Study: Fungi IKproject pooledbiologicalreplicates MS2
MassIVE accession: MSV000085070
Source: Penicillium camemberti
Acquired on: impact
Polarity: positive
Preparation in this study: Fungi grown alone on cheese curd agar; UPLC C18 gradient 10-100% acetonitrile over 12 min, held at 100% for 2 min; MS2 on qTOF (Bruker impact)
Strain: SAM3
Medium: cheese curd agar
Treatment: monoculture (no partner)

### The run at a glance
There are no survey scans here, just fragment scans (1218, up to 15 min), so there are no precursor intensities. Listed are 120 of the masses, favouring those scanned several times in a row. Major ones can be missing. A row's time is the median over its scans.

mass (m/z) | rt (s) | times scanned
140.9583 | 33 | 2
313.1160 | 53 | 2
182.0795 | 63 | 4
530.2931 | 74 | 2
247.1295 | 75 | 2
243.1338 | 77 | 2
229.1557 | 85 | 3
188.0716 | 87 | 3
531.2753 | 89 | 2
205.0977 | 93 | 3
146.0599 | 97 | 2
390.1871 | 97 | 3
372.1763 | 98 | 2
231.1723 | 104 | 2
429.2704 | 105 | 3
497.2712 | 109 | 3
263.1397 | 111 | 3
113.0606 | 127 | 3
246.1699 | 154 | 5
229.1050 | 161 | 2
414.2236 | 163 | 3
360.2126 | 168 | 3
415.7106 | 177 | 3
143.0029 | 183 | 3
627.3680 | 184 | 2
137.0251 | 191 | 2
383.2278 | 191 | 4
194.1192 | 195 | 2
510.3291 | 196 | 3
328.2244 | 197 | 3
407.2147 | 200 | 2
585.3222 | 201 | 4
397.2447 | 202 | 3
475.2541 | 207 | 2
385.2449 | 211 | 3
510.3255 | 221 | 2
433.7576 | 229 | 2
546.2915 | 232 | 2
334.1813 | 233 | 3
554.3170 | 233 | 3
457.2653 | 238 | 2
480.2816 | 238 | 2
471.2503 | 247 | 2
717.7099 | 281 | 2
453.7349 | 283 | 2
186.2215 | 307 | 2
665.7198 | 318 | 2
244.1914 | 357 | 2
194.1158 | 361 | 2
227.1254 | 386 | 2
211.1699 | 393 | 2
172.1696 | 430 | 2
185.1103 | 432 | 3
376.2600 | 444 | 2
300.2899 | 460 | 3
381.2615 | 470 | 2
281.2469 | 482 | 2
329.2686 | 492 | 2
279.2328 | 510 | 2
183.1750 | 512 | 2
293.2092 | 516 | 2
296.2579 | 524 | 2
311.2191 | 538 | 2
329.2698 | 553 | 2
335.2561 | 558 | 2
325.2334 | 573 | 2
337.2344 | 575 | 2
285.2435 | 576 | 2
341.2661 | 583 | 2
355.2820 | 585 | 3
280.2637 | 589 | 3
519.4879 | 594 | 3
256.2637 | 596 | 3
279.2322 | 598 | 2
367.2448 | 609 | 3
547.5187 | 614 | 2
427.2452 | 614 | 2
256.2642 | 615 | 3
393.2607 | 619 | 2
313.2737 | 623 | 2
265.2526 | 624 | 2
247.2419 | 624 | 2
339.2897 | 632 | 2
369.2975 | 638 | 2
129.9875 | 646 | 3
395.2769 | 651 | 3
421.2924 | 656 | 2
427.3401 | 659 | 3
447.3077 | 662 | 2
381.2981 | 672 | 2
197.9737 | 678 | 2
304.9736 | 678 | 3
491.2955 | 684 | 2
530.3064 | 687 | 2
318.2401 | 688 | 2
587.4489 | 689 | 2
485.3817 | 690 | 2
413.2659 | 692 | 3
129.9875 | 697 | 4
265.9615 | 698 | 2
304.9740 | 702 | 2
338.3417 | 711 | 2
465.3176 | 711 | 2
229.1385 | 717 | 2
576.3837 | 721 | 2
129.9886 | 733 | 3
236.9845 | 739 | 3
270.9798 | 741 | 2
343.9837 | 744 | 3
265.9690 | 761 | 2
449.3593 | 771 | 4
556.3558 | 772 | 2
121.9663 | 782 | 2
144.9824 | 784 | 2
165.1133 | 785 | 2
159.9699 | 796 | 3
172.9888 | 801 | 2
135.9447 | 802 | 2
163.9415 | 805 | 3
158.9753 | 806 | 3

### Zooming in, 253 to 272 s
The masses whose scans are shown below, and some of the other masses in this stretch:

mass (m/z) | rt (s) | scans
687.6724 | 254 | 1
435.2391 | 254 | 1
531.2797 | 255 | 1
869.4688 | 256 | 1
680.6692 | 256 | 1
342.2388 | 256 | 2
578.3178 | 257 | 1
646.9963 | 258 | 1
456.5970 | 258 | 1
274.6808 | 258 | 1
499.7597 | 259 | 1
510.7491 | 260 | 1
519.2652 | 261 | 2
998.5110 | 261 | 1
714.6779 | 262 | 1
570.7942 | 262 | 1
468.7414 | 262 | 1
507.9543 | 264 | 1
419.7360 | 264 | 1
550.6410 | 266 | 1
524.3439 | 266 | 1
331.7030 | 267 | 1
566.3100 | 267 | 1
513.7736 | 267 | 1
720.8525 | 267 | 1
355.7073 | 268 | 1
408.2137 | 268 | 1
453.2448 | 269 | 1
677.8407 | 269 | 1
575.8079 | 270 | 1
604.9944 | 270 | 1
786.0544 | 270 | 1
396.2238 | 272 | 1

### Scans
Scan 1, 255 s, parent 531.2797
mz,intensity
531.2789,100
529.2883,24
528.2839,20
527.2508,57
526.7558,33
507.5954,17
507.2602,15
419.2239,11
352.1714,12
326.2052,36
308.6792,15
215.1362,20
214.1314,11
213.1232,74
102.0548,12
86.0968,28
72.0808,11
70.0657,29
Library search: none. No confident formula. Low-mass fragments fit 102.0548 C4H8NO2+, 86.0968 C5H12N+, 72.0808 C4H10N+, 70.0657 C4H8N+. Often a marker: 86.0968 (leucine or isoleucine immonium), 70.0657 (proline immonium); isomers are possible.

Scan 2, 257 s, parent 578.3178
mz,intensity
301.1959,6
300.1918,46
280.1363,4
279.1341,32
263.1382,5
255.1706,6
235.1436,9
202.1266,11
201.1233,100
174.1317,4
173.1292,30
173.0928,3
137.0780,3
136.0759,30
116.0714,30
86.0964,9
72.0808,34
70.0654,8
Composition C28H44N5O8+; not identified further. (p = 0.93). Likely class: Carboxylic acids and derivatives.
Peak assignments: m/z 70.0654 C4H8N+ | m/z 72.0808 C4H10N+ | m/z 86.0964 C5H12N+ | m/z 116.0714 C5H10NO2+ | m/z 136.0759 C8H10NO+ | m/z 173.1292 C8H17N2O2+ | m/z 201.1233 C9H17N2O3+ | m/z 255.1706 C13H23N2O3+ | m/z 279.1341 C14H19N2O4+ | m/z 300.1918 C14H26N3O4+

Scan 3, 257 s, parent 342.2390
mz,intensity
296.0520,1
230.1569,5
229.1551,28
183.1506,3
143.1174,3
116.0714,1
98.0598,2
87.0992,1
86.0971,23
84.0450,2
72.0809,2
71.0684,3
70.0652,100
Tentatively diprotin A, CCC(C)C(N)C(=O)N1CCCC1C(=O)NC(C(=O)O)C(C)CC or a related isomer (C17H31N3O4, [M+H]+). (p = 0.60). Likely class: Carboxylic acids and derivatives.
Peak assignments: m/z 70.0652 C4H8N+ | m/z 86.0971 C5H12N+ | m/z 229.1551 C11H21N2O3+ (C6H11NO lost)

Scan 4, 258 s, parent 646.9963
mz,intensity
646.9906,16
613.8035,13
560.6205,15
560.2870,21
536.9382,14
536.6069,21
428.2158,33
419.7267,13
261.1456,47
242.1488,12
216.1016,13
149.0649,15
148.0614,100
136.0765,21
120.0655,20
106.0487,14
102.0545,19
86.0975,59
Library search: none. No confident formula. Low-mass fragments fit 136.0765 C8H10NO+, 120.0655 C4H10NO3+, 102.0545 C4H8NO2+, 86.0975 C5H12N+. Often a marker: 136.0765 (tyrosine immonium), 86.0975 (leucine or isoleucine immonium); isomers are possible.

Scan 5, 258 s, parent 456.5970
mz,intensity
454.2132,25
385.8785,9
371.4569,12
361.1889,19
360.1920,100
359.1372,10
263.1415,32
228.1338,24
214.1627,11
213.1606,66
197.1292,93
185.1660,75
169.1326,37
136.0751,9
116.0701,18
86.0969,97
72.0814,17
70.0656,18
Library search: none. No confident formula. Low-mass fragments fit 116.0701 C5H10NO2+, 86.0969 C5H12N+, 72.0814 C4H10N+, 70.0656 C4H8N+. Often a marker: 86.0969 (leucine or isoleucine immonium), 70.0656 (proline immonium); isomers are possible.

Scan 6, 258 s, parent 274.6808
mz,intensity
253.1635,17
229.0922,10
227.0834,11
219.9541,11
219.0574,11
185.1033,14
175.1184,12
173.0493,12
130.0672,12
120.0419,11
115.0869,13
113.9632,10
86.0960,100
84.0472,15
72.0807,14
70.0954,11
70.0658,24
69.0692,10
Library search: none. No confident formula. Low-mass fragments fit 72.0807 C4H10N+, 70.0658 C4H8N+, 69.0692 C5H9+. Often a marker: 70.0658 (proline immonium); isomers are possible.

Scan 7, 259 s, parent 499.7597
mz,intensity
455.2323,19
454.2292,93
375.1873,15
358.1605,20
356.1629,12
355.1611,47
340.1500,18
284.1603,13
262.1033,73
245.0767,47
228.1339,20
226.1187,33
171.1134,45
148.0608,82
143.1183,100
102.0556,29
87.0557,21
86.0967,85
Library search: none. No confident formula. Low-mass fragments fit 102.0556 C4H8NO2+, 87.0557 C3H7N2O+, 86.0967 C5H12N+. Often a marker: 86.0967 (leucine or isoleucine immonium); isomers are possible.

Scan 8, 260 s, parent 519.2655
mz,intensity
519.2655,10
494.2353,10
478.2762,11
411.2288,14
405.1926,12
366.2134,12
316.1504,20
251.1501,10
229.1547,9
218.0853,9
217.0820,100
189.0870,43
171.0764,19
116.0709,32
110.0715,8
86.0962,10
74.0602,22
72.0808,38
Tentative composition C22H39N4O10+. (p = 0.69).
Peak assignments: m/z 72.0808 C4H10N+ | m/z 74.0602 C3H8NO+ | m/z 86.0962 C5H12N+ | m/z 110.0715 C5H8N3+ | m/z 116.0709 C5H10NO2+ | m/z 171.0764 C7H11N2O3+ | m/z 189.0870 C7H13N2O4+ | m/z 217.0820 C8H13N2O5+ | m/z 229.1547 C11H21N2O3+ | m/z 316.1504 C13H22N3O6+ | m/z 366.2134 C16H32NO8+ (C6H7N3O2 lost) | m/z 405.1926 C20H27N3O6+• | m/z 411.2288 C21H33NO7+• | m/z 519.2655 C22H39N4O10+ precursor

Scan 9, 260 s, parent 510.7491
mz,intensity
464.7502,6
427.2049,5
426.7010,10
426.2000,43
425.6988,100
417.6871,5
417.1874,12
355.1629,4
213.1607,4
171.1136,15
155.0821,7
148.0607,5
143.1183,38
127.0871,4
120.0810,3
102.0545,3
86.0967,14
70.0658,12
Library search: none. No confident formula. Low-mass fragments fit 86.0967 C5H12N+, 70.0658 C4H8N+.

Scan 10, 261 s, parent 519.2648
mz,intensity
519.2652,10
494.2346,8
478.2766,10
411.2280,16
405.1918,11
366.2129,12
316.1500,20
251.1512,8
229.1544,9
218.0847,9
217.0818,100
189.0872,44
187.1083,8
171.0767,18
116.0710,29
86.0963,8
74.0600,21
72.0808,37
Tentative composition C22H39N4O10+. (p = 0.69).
Peak assignments: m/z 72.0808 C4H10N+ | m/z 74.0600 C3H8NO+ | m/z 86.0963 C5H12N+ | m/z 116.0710 C5H10NO2+ | m/z 171.0767 C7H11N2O3+ | m/z 187.1083 C8H15N2O3+ | m/z 189.0872 C7H13N2O4+ | m/z 217.0818 C8H13N2O5+ | m/z 229.1544 C11H21N2O3+ | m/z 316.1500 C13H22N3O6+ | m/z 366.2129 C16H32NO8+ (C6H7N3O2 lost) | m/z 405.1918 C20H27N3O6+• | m/z 411.2280 C19H31N4O6+ (C3H8O4 lost) | m/z 519.2652 C22H39N4O10+ precursor

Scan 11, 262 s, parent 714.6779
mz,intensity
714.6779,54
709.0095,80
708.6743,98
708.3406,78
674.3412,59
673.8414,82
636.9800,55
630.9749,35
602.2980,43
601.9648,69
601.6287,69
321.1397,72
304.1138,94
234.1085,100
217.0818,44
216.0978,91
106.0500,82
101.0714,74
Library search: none. No confident formula. Low-mass fragments fit 106.0500 C3H8NO3+, 101.0714 C4H9N2O+.

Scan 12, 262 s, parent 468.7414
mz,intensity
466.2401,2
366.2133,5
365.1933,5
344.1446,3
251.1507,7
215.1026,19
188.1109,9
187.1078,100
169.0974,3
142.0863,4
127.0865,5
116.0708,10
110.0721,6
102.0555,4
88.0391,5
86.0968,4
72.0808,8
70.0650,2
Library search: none. No confident formula. Low-mass fragments fit 116.0708 C5H10NO2+, 72.0808 C4H10N+.

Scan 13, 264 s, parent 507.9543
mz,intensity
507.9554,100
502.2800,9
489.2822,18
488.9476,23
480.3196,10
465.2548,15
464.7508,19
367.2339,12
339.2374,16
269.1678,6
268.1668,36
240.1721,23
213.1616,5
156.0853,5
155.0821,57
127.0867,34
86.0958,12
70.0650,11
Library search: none. No confident formula. Low-mass fragments fit 86.0958 C5H12N+, 70.0650 C4H8N+. Often a marker: 86.0958 (leucine or isoleucine immonium), 70.0650 (proline immonium); isomers are possible.

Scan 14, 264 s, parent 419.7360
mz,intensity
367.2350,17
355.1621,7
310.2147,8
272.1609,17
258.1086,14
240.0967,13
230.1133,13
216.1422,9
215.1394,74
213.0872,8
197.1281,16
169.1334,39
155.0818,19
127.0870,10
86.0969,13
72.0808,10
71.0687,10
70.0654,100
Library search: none. No confident formula. Low-mass fragments fit 86.0969 C5H12N+, 72.0808 C4H10N+, 70.0654 C4H8N+. Often a marker: 70.0654 (proline immonium); isomers are possible.

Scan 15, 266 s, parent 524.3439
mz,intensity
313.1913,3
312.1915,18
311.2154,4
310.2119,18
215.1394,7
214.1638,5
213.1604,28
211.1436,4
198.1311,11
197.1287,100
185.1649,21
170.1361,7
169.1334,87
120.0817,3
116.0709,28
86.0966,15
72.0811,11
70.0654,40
Tentatively CC(C)CC(NC(=O)C(N)C(C)C)C(=O)N1CCCC1C(=O)NC(C(=O)N1CCCC1C(=O)O)C(C)C or a related isomer (C26H45N5O6, [M+H]+). (p = 0.60). Likely class: Polypeptides.
Peak assignments: m/z 70.0654 C4H8N+ | m/z 72.0811 C4H10N+ | m/z 86.0966 C5H12N+ | m/z 116.0709 C5H10NO2+ | m/z 169.1334 C9H17N2O+ | m/z 185.1649 C10H21N2O+ | m/z 197.1287 C10H17N2O2+ | m/z 213.1604 C11H21N2O2+ | m/z 215.1394 C10H19N2O3+ | m/z 310.2119 C16H28N3O3+ | m/z 312.1915 C15H26N3O4+

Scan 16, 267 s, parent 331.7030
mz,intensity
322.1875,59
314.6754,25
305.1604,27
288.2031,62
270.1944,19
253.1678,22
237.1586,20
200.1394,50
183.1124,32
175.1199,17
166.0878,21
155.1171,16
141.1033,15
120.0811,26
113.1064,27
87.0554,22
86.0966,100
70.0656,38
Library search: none. No confident formula. Low-mass fragments fit 120.0811 C8H10N+, 87.0554 C3H7N2O+, 86.0966 C5H12N+, 70.0656 C4H8N+. Often a marker: 120.0811 (phenylalanine immonium), 86.0966 (leucine or isoleucine immonium), 70.0656 (proline immonium); isomers are possible.

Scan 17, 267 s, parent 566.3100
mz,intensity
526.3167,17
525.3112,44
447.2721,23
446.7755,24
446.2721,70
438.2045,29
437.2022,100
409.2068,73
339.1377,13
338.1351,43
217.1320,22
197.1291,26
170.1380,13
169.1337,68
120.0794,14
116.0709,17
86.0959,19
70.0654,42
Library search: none. No confident formula. Low-mass fragments fit 116.0709 C5H10NO2+, 86.0959 C5H12N+, 70.0654 C4H8N+. Often a marker: 86.0959 (leucine or isoleucine immonium), 70.0654 (proline immonium); isomers are possible.

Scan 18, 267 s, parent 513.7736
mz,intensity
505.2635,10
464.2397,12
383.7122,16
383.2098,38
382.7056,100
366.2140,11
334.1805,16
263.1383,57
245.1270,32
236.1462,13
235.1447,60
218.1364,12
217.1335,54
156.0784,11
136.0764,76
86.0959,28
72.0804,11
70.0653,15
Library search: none. No confident formula. Low-mass fragments fit 86.0959 C5H12N+, 72.0804 C4H10N+, 70.0653 C4H8N+. Often a marker: 86.0959 (leucine or isoleucine immonium), 70.0653 (proline immonium); isomers are possible.

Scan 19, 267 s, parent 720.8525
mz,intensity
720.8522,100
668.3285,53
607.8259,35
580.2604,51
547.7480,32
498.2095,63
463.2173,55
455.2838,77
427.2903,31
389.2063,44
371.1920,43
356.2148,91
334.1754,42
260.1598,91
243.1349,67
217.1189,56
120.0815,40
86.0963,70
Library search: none. No confident formula. Low-mass fragments fit 120.0815 C8H10N+, 86.0963 C5H12N+. Often a marker: 120.0815 (phenylalanine immonium), 86.0963 (leucine or isoleucine immonium); isomers are possible.

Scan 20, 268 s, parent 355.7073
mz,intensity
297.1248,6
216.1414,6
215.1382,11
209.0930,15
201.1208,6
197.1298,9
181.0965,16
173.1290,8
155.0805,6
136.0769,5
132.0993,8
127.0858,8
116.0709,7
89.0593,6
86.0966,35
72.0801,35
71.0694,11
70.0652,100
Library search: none. No confident formula. Low-mass fragments fit 136.0769 C8H10NO+, 116.0709 C5H10NO2+, 89.0593 C4H9O2+, 86.0966 C5H12N+, 72.0801 C4H10N+, 70.0652 C4H8N+. Often a marker: 86.0966 (leucine or isoleucine immonium), 70.0652 (proline immonium); isomers are possible.

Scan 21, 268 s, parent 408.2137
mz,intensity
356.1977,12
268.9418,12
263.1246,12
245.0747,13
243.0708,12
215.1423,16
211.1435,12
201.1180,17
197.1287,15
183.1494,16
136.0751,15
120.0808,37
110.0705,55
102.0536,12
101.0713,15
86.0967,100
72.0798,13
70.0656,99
Likely formula C20H29N3O6 ([M+H]+, ion C20H30N3O6+). (p = 0.82).
Peak assignments: m/z 70.0656 C4H8N+ | m/z 86.0967 C5H12N+ | m/z 101.0713 C4H9N2O+ | m/z 120.0808 C8H10N+ | m/z 136.0751 C8H10NO+ | m/z 183.1494 C10H19N2O+ | m/z 197.1287 C10H17N2O2+ | m/z 211.1435 C11H19N2O2+ (C9H11NO4 lost) | m/z 263.1246 C10H19N2O6+ (C10H11N lost)
Structure candidates for C20H29N3O6 [M+H]+, most likely first: Leu-Glu-Phe, CC(C)CC(N)C(=O)NC(CCC(=O)O)C(=O)NC(Cc1ccccc1)C(=O)O (0.08) | Glu-Ile-Phe, CCC(C)C(NC(=O)C(N)CCC(=O)O)C(=O)NC(Cc1ccccc1)C(=O)O (0.05) | Ile-Glu-Phe, CCC(C)C(N)C(=O)NC(CCC(=O)O)C(=O)NC(Cc1ccccc1)C(=O)O (0.03) | Glu-Leu-Phe, CC(C)CC(NC(=O)C(N)CCC(=O)O)C(=O)NC(Cc1ccccc1)C(=O)O (0.03) | something else (0.81)

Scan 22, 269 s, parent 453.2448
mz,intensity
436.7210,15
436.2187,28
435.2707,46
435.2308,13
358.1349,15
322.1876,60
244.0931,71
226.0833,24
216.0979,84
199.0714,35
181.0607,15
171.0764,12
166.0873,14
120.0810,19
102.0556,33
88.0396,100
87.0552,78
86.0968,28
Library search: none. Tentative formulas, best first: C20H33N6O6+, score 0.17; C23H37N2O5S+, score 0.09. Losses from the precursor: NH3 to 436.2187. Low-mass fragments fit 120.0810 C8H10N+, 102.0556 C4H8NO2+, 88.0396 C3H6NO2+, 87.0552 C3H7N2O+, 86.0968 C5H12N+. Often a marker: 120.0810 (phenylalanine immonium), 86.0968 (leucine or isoleucine immonium); isomers are possible.

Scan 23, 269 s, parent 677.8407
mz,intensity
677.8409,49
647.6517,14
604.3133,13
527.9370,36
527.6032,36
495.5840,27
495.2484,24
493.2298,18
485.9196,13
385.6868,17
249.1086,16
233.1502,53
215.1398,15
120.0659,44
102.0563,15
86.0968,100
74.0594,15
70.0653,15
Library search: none. No confident formula. Low-mass fragments fit 120.0659 C4H10NO3+, 102.0563 C4H8NO2+, 86.0968 C5H12N+, 74.0594 C3H8NO+, 70.0653 C4H8N+. Often a marker: 86.0968 (leucine or isoleucine immonium), 70.0653 (proline immonium); isomers are possible.

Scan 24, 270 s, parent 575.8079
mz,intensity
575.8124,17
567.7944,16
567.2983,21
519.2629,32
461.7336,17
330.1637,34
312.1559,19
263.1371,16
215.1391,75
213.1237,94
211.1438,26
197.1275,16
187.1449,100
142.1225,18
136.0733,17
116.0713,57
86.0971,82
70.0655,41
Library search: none. No confident formula. Low-mass fragments fit 116.0713 C5H10NO2+, 86.0971 C5H12N+, 70.0655 C4H8N+. Often a marker: 86.0971 (leucine or isoleucine immonium), 70.0655 (proline immonium); isomers are possible.

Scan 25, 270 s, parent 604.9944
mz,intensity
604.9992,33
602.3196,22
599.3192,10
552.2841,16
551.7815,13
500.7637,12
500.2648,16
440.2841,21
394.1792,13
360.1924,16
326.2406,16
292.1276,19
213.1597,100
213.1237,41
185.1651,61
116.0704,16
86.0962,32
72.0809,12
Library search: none. No confident formula. Low-mass fragments fit 116.0704 C5H10NO2+, 86.0962 C5H12N+, 72.0809 C4H10N+. Often a marker: 86.0962 (leucine or isoleucine immonium); isomers are possible.

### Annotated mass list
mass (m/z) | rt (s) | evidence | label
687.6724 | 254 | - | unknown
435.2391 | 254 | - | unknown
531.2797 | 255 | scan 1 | unknown
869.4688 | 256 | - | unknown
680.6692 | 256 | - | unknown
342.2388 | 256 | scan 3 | tentatively diprotin A or an isomer, C17H31N3O4 [M+H]+
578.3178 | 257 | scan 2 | C28H44N5O8+
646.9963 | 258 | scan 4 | unknown
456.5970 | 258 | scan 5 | unknown
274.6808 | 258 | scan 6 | unknown
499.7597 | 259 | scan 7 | unknown
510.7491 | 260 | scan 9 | unknown
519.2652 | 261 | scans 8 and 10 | tentatively C22H39N4O10+
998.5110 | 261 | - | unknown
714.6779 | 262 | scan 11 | unknown
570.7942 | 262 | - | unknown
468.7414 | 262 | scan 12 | unknown
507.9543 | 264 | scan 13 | unknown
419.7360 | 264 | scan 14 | unknown
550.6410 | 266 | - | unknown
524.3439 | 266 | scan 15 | tentatively CC(C)CC(NC(=O)C(N)C(C)C)C(=O)N1CCCC1C(=O)NC(C(=O)N1CCCC1C(=O)O)C(C)C or an isomer, C26H45N5O6 [M+H]+
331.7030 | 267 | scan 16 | unknown
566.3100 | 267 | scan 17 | unknown
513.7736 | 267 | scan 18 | unknown
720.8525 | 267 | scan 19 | unknown
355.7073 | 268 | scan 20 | unknown
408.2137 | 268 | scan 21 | probably C20H29N3O6 [M+H]+
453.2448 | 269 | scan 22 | unknown
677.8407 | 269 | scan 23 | unknown
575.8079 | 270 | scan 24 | unknown
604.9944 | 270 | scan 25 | unknown
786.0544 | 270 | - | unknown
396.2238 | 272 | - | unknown